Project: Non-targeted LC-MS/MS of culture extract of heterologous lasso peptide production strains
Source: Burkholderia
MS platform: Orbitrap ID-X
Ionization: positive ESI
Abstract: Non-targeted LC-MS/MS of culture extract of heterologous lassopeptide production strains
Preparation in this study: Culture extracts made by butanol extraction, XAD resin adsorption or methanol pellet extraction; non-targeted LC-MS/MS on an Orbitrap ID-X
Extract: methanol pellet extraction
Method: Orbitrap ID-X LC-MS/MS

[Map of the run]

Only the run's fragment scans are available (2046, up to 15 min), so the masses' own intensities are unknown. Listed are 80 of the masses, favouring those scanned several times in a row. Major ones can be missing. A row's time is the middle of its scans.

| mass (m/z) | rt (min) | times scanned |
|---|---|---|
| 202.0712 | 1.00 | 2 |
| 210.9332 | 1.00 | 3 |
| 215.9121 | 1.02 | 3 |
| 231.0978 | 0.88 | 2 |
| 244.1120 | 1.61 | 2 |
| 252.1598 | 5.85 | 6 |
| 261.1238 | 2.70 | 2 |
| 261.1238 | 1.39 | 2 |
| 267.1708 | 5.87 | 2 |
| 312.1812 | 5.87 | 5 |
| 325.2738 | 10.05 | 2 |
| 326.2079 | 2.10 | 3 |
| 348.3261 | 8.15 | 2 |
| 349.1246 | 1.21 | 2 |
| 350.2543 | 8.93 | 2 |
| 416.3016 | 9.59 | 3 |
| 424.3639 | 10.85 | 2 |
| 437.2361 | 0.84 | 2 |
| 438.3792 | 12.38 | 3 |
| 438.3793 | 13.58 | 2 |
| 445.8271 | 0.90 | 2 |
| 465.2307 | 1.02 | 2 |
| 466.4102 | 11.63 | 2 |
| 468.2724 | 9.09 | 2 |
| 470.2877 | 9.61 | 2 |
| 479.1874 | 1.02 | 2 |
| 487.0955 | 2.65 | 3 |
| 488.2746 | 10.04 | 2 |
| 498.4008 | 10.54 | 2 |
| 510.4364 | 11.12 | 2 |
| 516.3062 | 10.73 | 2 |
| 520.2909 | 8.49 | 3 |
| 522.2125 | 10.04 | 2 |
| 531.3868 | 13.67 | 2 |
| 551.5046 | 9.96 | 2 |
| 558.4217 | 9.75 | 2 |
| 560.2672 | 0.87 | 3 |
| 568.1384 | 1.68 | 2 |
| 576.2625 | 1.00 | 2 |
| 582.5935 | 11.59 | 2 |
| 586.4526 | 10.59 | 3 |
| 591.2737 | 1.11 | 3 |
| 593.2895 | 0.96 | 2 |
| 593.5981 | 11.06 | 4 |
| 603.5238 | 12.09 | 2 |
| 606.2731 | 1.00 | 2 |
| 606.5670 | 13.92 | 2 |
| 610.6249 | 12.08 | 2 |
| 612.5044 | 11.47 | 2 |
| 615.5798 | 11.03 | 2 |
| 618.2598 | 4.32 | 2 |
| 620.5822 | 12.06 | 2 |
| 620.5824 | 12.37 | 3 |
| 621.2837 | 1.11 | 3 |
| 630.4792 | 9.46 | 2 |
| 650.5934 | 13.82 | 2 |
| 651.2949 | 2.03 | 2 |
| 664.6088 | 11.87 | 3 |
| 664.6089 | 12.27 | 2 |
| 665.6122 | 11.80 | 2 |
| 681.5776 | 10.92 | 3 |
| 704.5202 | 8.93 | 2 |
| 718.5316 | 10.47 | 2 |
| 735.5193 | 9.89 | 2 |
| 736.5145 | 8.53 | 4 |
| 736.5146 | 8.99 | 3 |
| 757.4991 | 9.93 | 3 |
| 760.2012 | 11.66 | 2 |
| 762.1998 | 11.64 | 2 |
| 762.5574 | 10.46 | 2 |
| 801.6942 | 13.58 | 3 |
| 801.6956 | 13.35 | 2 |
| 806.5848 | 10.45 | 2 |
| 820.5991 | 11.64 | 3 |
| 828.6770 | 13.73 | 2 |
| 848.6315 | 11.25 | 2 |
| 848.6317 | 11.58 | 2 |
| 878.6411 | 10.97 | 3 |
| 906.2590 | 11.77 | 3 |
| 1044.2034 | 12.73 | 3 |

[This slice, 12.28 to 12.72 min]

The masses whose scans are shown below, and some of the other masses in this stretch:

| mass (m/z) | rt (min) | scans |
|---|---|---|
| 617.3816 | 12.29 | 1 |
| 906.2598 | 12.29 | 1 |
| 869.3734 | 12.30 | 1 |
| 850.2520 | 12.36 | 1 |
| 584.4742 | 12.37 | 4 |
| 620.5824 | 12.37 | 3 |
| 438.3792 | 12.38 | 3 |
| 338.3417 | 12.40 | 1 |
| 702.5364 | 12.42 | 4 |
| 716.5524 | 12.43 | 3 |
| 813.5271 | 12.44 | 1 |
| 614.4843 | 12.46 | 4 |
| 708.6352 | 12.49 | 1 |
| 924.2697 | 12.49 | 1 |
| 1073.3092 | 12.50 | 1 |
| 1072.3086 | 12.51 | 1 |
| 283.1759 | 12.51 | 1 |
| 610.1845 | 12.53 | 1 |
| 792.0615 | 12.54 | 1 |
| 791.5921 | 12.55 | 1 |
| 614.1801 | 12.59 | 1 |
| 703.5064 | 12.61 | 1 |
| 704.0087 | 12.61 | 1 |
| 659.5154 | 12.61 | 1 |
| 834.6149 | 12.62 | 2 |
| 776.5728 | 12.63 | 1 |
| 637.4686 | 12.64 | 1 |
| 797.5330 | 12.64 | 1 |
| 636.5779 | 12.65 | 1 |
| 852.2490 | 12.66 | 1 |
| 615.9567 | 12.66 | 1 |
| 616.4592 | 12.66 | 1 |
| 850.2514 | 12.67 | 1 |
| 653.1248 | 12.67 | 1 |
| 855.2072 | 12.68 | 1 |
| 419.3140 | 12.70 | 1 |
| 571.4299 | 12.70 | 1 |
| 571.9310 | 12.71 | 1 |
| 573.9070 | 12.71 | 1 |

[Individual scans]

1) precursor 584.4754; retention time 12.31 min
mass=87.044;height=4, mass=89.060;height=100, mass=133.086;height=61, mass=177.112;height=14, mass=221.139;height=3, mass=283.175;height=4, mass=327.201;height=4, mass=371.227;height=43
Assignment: Likely formula C30H62O9 ([M+NH4]+, ion C30H66NO9+). (p = 0.96). Class: Organooxygen compounds.
Assigned peaks: m/z 371.227 C16H35O9+; m/z 177.112 C8H17O4+; m/z 89.060 C4H9O2+; m/z 87.044 C4H7O2+
Candidates for C30H62O9 [M+NH4]+, with the chance of each: CCCCCCCCCCCCCCOCCOCCOCCOCCOCCOCCOCCOCCO: 0.56; other: 0.44

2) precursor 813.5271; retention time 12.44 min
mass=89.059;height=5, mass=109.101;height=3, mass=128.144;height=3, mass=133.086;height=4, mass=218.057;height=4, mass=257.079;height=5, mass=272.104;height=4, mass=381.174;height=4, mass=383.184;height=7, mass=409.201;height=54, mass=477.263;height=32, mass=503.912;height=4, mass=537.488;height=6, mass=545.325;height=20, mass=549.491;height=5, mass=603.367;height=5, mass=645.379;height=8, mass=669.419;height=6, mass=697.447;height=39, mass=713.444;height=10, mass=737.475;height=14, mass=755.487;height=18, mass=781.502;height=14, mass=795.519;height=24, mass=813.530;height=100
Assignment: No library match. No confident formula. Precursor loses CH4O to 781.502. By mass alone: 109.101 C8H13+, 89.059 C4H9O2+.

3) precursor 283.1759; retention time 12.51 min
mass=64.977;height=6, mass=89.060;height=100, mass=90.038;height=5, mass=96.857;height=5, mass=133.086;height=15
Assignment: Composition C12H27O7+; not identified further. (p = 1.00). Class: Organooxygen compounds. May be an in-source fragment.
Assigned peaks: m/z 89.060 C4H9O2+

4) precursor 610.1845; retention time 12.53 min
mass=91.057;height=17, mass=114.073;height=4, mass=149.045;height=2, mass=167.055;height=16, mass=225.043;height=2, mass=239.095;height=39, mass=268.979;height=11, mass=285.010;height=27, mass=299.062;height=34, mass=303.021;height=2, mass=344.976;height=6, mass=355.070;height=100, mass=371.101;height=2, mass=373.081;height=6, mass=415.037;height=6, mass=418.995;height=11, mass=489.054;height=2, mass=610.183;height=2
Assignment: Reads as siloxane background ion. (p = 0.95)

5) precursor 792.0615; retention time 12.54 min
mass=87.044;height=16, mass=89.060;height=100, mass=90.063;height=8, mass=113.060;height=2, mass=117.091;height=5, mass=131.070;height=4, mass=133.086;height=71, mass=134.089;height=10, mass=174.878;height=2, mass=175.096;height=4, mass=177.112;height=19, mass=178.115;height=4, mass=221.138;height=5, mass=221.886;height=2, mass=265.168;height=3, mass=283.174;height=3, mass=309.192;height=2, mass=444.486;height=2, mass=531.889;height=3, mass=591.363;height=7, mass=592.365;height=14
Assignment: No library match. No confident formula. By mass alone: 89.060 C4H9O2+, 87.044 C4H7O2+.

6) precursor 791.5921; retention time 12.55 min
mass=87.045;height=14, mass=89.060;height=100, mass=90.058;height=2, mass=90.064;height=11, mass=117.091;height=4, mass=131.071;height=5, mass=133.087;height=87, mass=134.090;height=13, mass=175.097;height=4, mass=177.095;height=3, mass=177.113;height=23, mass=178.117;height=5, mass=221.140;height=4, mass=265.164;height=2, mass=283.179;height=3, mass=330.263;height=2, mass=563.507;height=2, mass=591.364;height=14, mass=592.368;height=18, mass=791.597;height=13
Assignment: Tentative composition C39H84NO14+. The selected precursor is its M+1 isotope peak. (p = 0.71)

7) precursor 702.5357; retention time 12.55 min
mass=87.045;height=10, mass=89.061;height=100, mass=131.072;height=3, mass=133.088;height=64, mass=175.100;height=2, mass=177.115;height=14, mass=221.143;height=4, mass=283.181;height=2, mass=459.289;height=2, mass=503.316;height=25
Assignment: Tentative composition C35H76NO12+.

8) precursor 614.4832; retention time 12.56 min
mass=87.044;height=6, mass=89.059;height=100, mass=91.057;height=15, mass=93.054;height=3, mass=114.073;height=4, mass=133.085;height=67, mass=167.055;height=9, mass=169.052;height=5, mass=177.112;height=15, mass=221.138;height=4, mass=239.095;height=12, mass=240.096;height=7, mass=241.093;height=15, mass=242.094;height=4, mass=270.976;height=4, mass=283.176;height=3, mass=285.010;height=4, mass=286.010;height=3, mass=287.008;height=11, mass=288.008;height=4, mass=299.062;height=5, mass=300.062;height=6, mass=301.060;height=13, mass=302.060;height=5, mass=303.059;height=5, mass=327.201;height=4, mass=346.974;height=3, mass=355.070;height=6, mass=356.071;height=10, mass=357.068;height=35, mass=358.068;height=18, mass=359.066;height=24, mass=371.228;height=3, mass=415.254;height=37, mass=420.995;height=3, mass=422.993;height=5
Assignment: Tentative composition C31H68NO10+. (p = 0.51).
Assigned peaks: m/z 415.254 C18H39O10+; m/z 327.201 C14H31O8+; m/z 241.093 C8H17O8+; m/z 177.112 C8H17O4+; m/z 167.055 C5H11O6+; m/z 89.059 C4H9O2+; m/z 87.044 C4H7O2+
Candidates for C31H64O10 [M+NH4]+, with the chance of each: CCCCCCCCCCCCCOCCOCCOCCOCCOCCOCCOCCOCCOCCO: 0.14; other: 0.86

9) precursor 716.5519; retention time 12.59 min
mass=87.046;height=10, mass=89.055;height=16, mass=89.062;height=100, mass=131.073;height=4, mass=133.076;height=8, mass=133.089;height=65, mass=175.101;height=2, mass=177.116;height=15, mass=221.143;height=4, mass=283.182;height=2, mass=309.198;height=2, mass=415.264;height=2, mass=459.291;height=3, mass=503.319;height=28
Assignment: Tentative composition C36H78NO12+. A better scan would help confirm this. Much of the strong signal is not assigned to this ion.

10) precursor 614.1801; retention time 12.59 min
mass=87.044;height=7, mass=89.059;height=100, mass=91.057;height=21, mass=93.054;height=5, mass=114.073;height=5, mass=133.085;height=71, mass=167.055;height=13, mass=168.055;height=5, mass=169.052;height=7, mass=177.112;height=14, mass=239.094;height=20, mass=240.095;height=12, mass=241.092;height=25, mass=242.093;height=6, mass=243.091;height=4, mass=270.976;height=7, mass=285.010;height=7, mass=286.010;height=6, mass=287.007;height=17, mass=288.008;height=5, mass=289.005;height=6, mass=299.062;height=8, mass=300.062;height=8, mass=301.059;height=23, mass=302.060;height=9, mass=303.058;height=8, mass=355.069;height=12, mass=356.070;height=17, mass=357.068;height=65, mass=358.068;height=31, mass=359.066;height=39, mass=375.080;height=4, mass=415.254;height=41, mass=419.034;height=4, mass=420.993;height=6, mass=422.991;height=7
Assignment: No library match. No confident formula. By mass alone: 89.059 C4H9O2+, 87.044 C4H7O2+.

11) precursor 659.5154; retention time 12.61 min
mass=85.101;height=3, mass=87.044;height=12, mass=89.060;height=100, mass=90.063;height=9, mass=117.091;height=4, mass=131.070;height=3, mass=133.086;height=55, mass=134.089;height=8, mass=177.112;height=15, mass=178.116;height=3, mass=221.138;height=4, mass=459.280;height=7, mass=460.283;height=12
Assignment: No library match. No confident formula. By mass alone: 89.060 C4H9O2+, 87.044 C4H7O2+.

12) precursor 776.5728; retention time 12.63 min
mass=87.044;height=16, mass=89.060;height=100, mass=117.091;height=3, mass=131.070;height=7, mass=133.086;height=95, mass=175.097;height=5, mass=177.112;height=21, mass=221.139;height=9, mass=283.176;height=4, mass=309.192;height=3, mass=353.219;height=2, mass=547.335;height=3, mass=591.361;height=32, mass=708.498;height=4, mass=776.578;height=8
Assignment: Tentative composition C38H82NO14+. (p = 0.50). Class: Organooxygen compounds.
Assigned peaks: m/z 776.578 C38H82NO14+ (precursor); m/z 221.139 C10H21O5+; m/z 177.112 C8H17O4+; m/z 175.097 C8H15O4+; m/z 131.070 C6H11O3+; m/z 89.060 C4H9O2+; m/z 87.044 C4H7O2+
Candidates for C38H78O14 [M+NH4]+, with the chance of each: CCCCCCCCCCCCOCCOCCOCCOCCOCCOCCOCCOCCOCCOCCOCCOCCOCCO: 0.42; other: 0.58

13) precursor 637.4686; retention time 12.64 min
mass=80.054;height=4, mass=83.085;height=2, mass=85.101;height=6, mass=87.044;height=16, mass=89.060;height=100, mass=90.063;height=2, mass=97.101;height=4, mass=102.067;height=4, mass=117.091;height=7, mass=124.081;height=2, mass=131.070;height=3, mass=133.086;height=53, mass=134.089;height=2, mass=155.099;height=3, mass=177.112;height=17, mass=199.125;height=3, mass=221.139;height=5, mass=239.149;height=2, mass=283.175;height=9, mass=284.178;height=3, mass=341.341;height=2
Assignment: Tentative composition C37H65O8+. (p = 0.51).
Assigned peaks: m/z 283.175 C12H27O7+; m/z 117.091 C6H13O2+; m/z 97.101 C7H13+; m/z 87.044 C4H7O2+; m/z 85.101 C6H13+

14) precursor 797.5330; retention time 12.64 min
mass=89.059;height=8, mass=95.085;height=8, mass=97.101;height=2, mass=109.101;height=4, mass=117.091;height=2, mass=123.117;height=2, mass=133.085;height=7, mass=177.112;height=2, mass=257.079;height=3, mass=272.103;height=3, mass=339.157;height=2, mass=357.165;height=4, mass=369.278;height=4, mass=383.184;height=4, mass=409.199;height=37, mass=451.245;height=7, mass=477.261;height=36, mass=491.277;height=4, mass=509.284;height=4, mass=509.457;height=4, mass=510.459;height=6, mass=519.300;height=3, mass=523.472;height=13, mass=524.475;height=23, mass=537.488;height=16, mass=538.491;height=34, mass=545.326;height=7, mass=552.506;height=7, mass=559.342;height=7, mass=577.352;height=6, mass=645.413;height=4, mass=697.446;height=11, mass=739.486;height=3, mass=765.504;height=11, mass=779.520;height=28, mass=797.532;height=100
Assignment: Tentative composition C42H79NaO10P+.
Assigned peaks: m/z 797.532 C42H79NaO10P+ (precursor); m/z 779.520 C42H77NaO9P+; m/z 765.504 C41H75NaO9P+; m/z 739.486 C39H73NaO9P+; m/z 645.413 C34H62O9P+; m/z 577.352 C29H54O9P+; m/z 537.488 C34H65O4+; m/z 509.457 C32H61O4+; m/z 509.284 C22H47NaO9P+; m/z 491.277 C24H44O8P+; m/z 477.261 C23H42O8P+; m/z 369.278 C25H37O2+; m/z 123.117 C9H15+; m/z 117.091 C6H13O2+; m/z 109.101 C8H13+; m/z 97.101 C7H13+; m/z 95.085 C7H11+

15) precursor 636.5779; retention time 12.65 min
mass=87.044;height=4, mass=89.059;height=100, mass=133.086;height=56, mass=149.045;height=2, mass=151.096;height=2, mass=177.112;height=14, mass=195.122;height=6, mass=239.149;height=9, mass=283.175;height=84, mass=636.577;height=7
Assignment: Tentative composition C36H78NO7+. (p = 0.68).
Assigned peaks: m/z 636.577 C36H78NO7+ (precursor); m/z 283.175 C12H27O7+; m/z 239.149 C10H23O6+; m/z 195.122 C8H19O5+
Candidates for C36H74O7 [M+NH4]+, with the chance of each: CCCCCCCCCCCCOCCOCCOCCOCCOCCOCCOCCCCCCCCCCCC: 0.09; CCCCCCCCCCCCCCCCCCCCCCCCOCCOCCOCCOCCOCCOCCO (in silico): 0.08; other: 0.83

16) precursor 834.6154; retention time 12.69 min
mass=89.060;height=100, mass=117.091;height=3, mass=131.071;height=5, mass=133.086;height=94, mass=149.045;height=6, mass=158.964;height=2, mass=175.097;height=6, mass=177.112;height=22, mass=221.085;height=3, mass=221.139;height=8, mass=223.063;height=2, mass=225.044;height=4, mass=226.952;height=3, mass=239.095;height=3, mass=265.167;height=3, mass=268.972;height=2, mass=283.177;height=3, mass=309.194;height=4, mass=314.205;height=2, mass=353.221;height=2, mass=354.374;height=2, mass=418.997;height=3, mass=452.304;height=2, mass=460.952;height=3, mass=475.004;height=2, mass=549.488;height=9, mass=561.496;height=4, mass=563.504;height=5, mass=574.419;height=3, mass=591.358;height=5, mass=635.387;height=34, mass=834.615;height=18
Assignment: Tentative composition C41H88NO15+. A better scan would help confirm this. (p = 0.69).
Assigned peaks: m/z 834.615 C41H88NO15+ (precursor); m/z 635.387 C28H59O15+; m/z 591.358 C26H55O14+; m/z 221.139 C10H21O5+; m/z 177.112 C8H17O4+; m/z 175.097 C8H15O4+; m/z 149.045 C5H9O5+; m/z 131.071 C6H11O3+; m/z 89.060 C4H9O2+
Candidates for C41H84O15 [M+NH4]+, with the chance of each: CCCCCCCCCCCCCOCCOCCOCCOCCOCCOCCOCCOCCOCCOCCOCCOCCOCCOCCO: 0.29; other: 0.71

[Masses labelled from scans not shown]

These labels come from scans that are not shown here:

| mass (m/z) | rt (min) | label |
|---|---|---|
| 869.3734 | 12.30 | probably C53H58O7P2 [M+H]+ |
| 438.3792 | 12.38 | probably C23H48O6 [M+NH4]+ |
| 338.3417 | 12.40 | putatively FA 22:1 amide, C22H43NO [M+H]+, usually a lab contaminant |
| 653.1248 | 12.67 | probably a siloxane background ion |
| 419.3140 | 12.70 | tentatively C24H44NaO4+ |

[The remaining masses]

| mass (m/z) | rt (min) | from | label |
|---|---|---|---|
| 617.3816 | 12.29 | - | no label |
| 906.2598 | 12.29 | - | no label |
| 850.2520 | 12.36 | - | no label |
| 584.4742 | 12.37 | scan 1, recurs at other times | probably C30H62O9 [M+NH4]+ (perhaps background, or a peak's tail) |
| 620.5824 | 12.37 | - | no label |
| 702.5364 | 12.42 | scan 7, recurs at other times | tentatively C35H76NO12+ (perhaps background, or a peak's tail) |
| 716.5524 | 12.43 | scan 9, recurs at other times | tentatively C36H78NO12+ (the spectrum may be mixed) (perhaps background, or a peak's tail) |
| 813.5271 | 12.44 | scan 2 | no label |
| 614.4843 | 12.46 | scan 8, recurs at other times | tentatively C31H68NO10+ (perhaps background, or a peak's tail) |
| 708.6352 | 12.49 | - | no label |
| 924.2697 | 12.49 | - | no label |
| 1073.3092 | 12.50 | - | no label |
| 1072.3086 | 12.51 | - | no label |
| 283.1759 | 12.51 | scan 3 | C12H27O7+ |
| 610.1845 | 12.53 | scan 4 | probably a siloxane background ion |
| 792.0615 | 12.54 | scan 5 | no label |
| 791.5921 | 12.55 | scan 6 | perhaps an isotope peak of C39H84NO14+ |
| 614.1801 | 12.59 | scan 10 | no label |
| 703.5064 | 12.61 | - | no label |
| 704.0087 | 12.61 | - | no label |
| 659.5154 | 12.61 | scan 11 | no label |
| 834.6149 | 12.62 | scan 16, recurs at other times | tentatively C41H88NO15+ (perhaps background, or a peak's tail) |
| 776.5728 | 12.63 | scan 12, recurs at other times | tentatively C38H82NO14+ (perhaps background, or a peak's tail) |
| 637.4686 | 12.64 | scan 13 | tentatively C37H65O8+ |
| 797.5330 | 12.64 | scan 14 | tentatively C42H79NaO10P+ |
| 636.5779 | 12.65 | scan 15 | tentatively C36H78NO7+ |
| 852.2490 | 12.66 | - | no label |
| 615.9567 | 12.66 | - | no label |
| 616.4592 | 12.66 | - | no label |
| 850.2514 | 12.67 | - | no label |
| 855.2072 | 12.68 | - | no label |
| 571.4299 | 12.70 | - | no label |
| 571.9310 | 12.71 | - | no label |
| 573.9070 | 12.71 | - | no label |